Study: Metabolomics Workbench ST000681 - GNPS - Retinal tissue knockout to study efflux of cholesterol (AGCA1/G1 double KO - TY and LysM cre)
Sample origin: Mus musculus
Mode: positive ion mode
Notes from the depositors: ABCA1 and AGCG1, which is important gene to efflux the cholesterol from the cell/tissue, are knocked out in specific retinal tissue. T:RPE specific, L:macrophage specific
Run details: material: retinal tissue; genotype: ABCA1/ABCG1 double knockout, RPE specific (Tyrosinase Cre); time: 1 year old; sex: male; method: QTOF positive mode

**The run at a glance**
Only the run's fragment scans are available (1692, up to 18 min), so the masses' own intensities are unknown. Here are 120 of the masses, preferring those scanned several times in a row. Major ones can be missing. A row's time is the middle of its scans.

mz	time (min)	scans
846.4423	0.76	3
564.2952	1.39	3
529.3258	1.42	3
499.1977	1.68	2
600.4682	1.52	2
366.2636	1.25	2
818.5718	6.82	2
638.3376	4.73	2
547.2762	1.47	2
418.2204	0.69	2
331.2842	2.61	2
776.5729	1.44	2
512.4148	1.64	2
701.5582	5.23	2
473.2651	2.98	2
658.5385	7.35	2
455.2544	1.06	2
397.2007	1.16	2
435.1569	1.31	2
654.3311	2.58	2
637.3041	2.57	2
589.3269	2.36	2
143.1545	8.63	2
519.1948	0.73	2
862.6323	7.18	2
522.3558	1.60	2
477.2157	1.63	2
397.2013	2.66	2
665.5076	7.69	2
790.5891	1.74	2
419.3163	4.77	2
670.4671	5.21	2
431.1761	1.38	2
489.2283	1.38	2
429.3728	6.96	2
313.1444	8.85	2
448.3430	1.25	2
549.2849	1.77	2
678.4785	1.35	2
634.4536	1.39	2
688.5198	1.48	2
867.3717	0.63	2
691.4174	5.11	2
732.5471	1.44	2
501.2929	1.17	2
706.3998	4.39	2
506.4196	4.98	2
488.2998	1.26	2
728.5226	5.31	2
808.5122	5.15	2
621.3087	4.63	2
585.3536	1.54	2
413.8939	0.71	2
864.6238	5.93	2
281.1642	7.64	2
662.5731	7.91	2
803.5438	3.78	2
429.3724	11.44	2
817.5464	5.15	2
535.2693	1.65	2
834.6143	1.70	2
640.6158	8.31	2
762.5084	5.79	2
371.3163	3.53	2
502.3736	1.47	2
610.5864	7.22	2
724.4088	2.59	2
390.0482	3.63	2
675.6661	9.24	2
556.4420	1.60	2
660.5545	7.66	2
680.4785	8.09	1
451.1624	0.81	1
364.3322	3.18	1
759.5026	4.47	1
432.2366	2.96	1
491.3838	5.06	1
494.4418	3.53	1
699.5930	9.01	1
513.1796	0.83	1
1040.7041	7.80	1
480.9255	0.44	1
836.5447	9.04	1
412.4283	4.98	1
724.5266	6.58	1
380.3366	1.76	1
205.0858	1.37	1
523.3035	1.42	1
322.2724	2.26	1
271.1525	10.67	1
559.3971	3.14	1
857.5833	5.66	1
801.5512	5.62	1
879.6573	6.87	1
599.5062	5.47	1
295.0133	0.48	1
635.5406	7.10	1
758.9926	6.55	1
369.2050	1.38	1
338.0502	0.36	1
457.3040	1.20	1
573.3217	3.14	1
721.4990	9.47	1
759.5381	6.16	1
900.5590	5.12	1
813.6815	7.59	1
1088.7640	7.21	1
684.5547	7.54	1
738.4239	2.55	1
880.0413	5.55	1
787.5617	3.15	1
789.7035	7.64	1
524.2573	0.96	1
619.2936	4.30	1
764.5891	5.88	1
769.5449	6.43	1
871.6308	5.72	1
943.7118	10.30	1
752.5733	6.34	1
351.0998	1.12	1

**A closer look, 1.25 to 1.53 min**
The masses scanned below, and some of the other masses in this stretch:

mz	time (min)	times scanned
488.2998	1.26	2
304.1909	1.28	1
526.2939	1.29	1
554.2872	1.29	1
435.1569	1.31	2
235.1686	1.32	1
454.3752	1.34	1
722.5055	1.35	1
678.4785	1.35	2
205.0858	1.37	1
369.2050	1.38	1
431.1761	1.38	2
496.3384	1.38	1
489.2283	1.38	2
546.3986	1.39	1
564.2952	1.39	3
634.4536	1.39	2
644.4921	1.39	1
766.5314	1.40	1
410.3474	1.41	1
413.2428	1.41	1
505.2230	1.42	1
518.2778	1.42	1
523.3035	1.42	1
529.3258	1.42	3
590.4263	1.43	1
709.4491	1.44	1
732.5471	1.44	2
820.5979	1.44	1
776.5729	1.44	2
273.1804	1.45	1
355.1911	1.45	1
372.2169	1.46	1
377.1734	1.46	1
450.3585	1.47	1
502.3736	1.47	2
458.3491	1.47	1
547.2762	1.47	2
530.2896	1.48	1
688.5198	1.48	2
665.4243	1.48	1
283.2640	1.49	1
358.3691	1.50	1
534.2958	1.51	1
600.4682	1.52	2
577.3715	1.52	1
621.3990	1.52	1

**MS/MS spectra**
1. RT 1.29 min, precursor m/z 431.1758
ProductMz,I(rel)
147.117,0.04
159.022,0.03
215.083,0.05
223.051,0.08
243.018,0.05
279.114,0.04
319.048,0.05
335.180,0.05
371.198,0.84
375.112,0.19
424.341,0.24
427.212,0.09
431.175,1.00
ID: Losses from the precursor: C4H8 to 375.112. Tentative formulas, best first: C21H27N4O4S+ 0.09. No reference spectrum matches.

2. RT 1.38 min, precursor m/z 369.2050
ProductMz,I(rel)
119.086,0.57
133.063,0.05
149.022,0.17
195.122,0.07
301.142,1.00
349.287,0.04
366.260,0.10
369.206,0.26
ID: Ion formula probably C23H29O4+. A better scan would help confirm this. (p = 0.77).
Fragment ions:
  119.086 C9H11+
  149.022 C8H5O3+
  301.142 C18H21O4+
  369.206 C23H29O4+ precursor

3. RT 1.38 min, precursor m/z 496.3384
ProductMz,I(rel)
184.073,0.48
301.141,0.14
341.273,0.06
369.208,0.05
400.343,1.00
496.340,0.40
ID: The ion is C24H51NO7P+. (p = 0.99). Likely class: Glycerophospholipids.
Fragment ions:
  184.073 C5H15NO4P+
  301.141 C11H26O7P+
  369.208 C16H34O7P+
  400.343 C23H46NO4+
  496.340 C24H51NO7P+ precursor

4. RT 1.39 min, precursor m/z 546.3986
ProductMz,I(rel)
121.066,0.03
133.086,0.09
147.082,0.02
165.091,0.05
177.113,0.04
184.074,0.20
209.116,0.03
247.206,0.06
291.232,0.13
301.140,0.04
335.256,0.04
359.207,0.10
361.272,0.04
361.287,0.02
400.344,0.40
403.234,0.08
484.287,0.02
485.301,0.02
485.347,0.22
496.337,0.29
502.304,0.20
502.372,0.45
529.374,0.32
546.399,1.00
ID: Losses from the precursor: NH3 to 529.374, C6H10O4 to 400.344. Tentative formulas, best first: C29H56NO8+ 0.74. The first would be C29H52O8 as [M+NH4]+. If C29H56NO8+: assigned product ions: 529.374 C29H53O8+, 502.372 C27H52NO7+, 485.347 C27H49O7+, 403.234 C20H35O8+, 400.344 C23H46NO4+, 359.207 C18H31O7+, 291.232 C19H31O2+, 247.206 C17H27O+, 165.091 C10H13O2+, 147.082 C10H11O+, 121.066 C8H9O+. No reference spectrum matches.

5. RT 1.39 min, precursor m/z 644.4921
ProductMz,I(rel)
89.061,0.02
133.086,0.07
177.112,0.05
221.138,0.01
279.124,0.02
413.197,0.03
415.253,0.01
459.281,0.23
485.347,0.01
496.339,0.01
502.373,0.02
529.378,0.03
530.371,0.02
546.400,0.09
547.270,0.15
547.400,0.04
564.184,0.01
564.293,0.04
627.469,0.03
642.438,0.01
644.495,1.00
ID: The ion is C32H70NO11+. (p = 0.92). Likely class: Organooxygen compounds. A better scan would help confirm this.
Fragment ions:
  89.061 C4H9O2+
  133.086 C6H13O3+
  177.112 C8H17O4+
  221.138 C10H21O5+
  279.124 C15H19O5+
  415.253 C18H39O10+
  459.281 C20H43O11+
  546.400 C29H56NO8+
  627.469 C32H67O11+
  644.495 C32H70NO11+ precursor

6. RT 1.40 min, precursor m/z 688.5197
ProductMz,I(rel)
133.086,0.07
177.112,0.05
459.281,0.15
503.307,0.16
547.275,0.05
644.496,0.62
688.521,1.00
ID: Ion formula probably C34H74NO12+. A better scan would help confirm this.

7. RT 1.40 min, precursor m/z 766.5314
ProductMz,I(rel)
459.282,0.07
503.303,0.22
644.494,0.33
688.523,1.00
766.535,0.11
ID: Ion formula probably C39H76NO13+. A better scan would help confirm this.

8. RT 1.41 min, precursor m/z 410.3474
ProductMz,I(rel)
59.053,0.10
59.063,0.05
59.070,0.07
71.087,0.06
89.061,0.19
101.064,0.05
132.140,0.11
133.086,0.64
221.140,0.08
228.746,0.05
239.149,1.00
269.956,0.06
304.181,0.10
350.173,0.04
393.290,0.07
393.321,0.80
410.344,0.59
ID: Losses from the precursor: NH3 to 393.321. By mass alone: 89.061 C4H9O2+. Often a marker: 89.061 (polyethylene glycol unit); isomers are possible. No formula scored well. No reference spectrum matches.

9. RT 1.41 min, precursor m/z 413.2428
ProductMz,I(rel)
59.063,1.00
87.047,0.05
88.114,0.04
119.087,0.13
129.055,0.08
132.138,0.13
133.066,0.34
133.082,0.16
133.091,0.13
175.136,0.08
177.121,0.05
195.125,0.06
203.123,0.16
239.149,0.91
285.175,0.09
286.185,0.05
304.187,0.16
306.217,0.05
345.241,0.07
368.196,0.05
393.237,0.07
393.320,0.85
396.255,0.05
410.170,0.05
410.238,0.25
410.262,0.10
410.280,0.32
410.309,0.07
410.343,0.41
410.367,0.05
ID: The ion is C24H33N2O4+. This ion alone may not settle the call. Some main peaks are unassigned, so the spectrum may be mixed.

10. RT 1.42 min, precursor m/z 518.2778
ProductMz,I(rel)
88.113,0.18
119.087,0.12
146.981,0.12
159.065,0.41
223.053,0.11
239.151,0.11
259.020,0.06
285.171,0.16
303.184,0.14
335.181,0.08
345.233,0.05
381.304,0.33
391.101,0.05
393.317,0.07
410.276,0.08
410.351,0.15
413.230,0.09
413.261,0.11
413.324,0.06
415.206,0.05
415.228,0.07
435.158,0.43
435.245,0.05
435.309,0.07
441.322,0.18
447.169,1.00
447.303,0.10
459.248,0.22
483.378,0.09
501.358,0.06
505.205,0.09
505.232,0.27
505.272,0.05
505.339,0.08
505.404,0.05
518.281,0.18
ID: By mass alone: 119.087 C9H11+, 88.113 C5H14N+. No formula scored well. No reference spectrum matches.

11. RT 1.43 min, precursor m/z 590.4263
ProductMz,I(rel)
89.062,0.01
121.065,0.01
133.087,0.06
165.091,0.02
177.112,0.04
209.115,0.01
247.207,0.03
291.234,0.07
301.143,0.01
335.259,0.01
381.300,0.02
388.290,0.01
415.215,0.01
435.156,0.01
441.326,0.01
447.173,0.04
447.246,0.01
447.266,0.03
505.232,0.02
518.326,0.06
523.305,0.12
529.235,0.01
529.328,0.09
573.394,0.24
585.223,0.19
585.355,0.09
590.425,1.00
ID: The ion is C31H60NO9+. A better scan would help confirm this.

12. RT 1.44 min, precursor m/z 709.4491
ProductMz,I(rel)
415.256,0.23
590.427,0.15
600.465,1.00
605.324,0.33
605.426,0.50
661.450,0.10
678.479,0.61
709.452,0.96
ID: Ion formula probably C34H70KO12+. This ion alone may not settle the call. (p = 0.67).
Fragment ions:
  415.256 C18H39O10+
  605.426 C32H61O10+
  709.452 C34H70KO12+ precursor

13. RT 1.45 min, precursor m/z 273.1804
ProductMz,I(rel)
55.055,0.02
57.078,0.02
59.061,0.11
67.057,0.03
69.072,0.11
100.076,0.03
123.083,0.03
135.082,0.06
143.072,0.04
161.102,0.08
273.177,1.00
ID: By mass alone: 59.061 C2H7N2+, 55.055 C4H7+. No formula scored well. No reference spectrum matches.

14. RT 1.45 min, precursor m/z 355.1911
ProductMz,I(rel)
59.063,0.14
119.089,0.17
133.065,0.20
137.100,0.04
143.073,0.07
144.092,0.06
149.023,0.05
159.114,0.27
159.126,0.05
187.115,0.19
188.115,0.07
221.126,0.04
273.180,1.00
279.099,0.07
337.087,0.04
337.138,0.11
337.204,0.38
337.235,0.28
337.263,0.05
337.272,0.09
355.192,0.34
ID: The ion is C22H27O4+. This ion alone may not settle the call. Some main peaks are unassigned, so the spectrum may be mixed.

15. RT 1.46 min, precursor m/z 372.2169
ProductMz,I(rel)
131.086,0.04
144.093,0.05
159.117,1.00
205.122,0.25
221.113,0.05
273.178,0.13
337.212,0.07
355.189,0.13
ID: Ion C22H30NO4+, likely [M+NH4]+ of C22H26O4; structure open. (p = 0.90).
Fragment ions:
  131.086 C10H11+
  159.117 C12H15+
  205.122 C13H17O2+
  355.189 C22H27O4+

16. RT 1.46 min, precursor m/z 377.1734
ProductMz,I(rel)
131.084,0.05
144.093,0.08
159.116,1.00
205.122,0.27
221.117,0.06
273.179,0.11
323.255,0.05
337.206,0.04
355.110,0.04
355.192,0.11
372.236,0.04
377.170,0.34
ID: Elutes with scan 15, and the two masses fit one molecule, C22H26O4, as [M+NH4]+ there and [M+Na]+ here. That would make the ion C22H26NaO4+.

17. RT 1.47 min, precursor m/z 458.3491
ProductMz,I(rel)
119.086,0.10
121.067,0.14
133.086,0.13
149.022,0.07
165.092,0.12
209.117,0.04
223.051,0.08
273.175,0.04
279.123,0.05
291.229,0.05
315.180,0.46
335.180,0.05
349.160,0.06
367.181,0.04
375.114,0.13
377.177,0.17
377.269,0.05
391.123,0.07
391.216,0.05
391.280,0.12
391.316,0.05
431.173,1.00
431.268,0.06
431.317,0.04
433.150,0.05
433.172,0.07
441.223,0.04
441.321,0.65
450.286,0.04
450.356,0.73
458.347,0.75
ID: Losses from the precursor: NH3 to 441.321. By mass alone: 119.086 C9H11+. No formula scored well. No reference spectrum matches.

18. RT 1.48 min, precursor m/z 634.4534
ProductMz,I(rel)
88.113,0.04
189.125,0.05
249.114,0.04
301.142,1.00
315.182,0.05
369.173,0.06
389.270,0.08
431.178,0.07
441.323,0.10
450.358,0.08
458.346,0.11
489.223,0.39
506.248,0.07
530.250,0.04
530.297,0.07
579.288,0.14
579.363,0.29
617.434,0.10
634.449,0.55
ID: Tentatively Nonoxynol-9, CCCCCCCCCc1ccc(OCCOCCOCCOCCOCCOCCOCCOCCOCCO)cc1 (C33H60O10, [M+NH4]+). (p = 0.58). Likely class: Phenol ethers. A better scan would help confirm this.
Possible structures for C33H60O10 [M+NH4]+ (probability):
  0.58 Nonoxynol-9, CCCCCCCCCc1ccc(OCCOCCOCCOCCOCCOCCOCCOCCOCCO)cc1
  0.06 CCC(C)CCC(CC)c1ccc(OCCOCCOCCOCCOCCOCCOCCOCCOCCO)cc1
  0.05 CCC(C)CC(C)(CC)c1ccc(OCCOCCOCCOCCOCCOCCOCCOCCOCCO)cc1
  0.03 CCCCCCC(C)(C)c1ccc(OCCOCCOCCOCCOCCOCCOCCOCCOCCO)cc1
  0.28 none of these
Fragment ions:
  249.114 C14H17O4+
  301.142 C18H21O4+
  315.182 C16H27O6+
  441.323 C25H45O6+
  458.346 C25H48NO6+
  634.449 C33H64NO10+ precursor

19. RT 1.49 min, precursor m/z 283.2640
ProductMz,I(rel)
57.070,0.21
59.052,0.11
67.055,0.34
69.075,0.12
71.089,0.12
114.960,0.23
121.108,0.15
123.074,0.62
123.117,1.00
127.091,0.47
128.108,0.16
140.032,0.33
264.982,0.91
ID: Ion formula probably C18H35O2+.

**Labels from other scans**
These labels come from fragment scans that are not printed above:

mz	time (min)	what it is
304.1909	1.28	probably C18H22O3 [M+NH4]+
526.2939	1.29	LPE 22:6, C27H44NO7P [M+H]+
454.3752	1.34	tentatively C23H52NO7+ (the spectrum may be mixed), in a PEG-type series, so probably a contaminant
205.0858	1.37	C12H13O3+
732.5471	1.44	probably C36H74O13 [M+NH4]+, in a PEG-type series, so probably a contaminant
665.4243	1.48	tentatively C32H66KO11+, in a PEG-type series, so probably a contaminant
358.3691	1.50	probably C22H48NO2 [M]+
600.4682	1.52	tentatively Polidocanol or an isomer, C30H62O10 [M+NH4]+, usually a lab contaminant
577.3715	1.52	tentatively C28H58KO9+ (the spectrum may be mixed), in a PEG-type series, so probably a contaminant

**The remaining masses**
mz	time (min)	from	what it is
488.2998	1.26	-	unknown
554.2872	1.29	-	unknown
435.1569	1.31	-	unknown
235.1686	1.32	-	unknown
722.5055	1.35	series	likely a PEG-type polymer or detergent, in a series 44.026 Da apart in neutral mass
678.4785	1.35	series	likely a PEG-type polymer or detergent, in a series 44.026 Da apart in neutral mass
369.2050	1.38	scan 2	tentatively C23H29O4+
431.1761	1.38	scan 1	unknown
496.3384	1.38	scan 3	C24H51NO7P+
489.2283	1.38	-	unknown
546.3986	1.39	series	likely a PEG-type polymer or detergent, in a series 44.026 Da apart in neutral mass
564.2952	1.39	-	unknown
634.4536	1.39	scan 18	tentatively Nonoxynol-9, C33H60O10 [M+NH4]+, usually a lab contaminant
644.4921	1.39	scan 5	probably C32H70NO11+, in a PEG-type series, so probably a contaminant
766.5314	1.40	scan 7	tentatively C39H76NO13+, in a PEG-type series, so probably a contaminant
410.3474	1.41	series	likely a PEG-type polymer or detergent, in a series 44.026 Da apart in neutral mass
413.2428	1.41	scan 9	probably C24H33N2O4+ (the spectrum may be mixed)
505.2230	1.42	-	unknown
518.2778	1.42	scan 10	unknown
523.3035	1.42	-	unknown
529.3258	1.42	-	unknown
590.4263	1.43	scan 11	probably C31H60NO9+, in a PEG-type series, so probably a contaminant
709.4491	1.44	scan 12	tentatively C34H70KO12+, in a PEG-type series, so probably a contaminant
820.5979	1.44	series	likely a PEG-type polymer or detergent, in a series 44.026 Da apart in neutral mass
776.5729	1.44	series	likely a PEG-type polymer or detergent, in a series 44.026 Da apart in neutral mass
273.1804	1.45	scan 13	unknown
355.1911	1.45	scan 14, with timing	probably [M+H]+ of the molecule that gives 372.2169 (C22H26O4)
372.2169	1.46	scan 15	probably C22H26O4 [M+NH4]+
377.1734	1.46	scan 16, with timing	probably [M+Na]+ of the molecule that gives 372.2169 (C22H26O4)
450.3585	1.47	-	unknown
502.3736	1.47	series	likely a PEG-type polymer or detergent, in a series 44.026 Da apart in neutral mass
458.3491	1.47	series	likely a PEG-type polymer or detergent, in a series 44.026 Da apart in neutral mass
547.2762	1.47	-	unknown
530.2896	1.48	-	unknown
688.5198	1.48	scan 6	tentatively C34H74NO12+, in a PEG-type series, so probably a contaminant
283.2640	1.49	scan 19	tentatively C18H35O2+
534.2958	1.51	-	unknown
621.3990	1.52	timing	probably [M+K]+ of the molecule that gives 600.4682 (tentatively Polidocanol or an isomer), usually a lab contaminant

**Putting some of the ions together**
- At 1.46 min, 3 masses probably come from one molecule, C22H26O4: 372.2169 [M+NH4]+, 355.1911 [M+H]+ and 377.1734 [M+Na]+.
- At 1.52 min, 2 masses probably come from one molecule, tentatively Polidocanol or an isomer (C30H62O10), usually a lab contaminant: 600.4682 [M+NH4]+ and 621.3990 [M+K]+.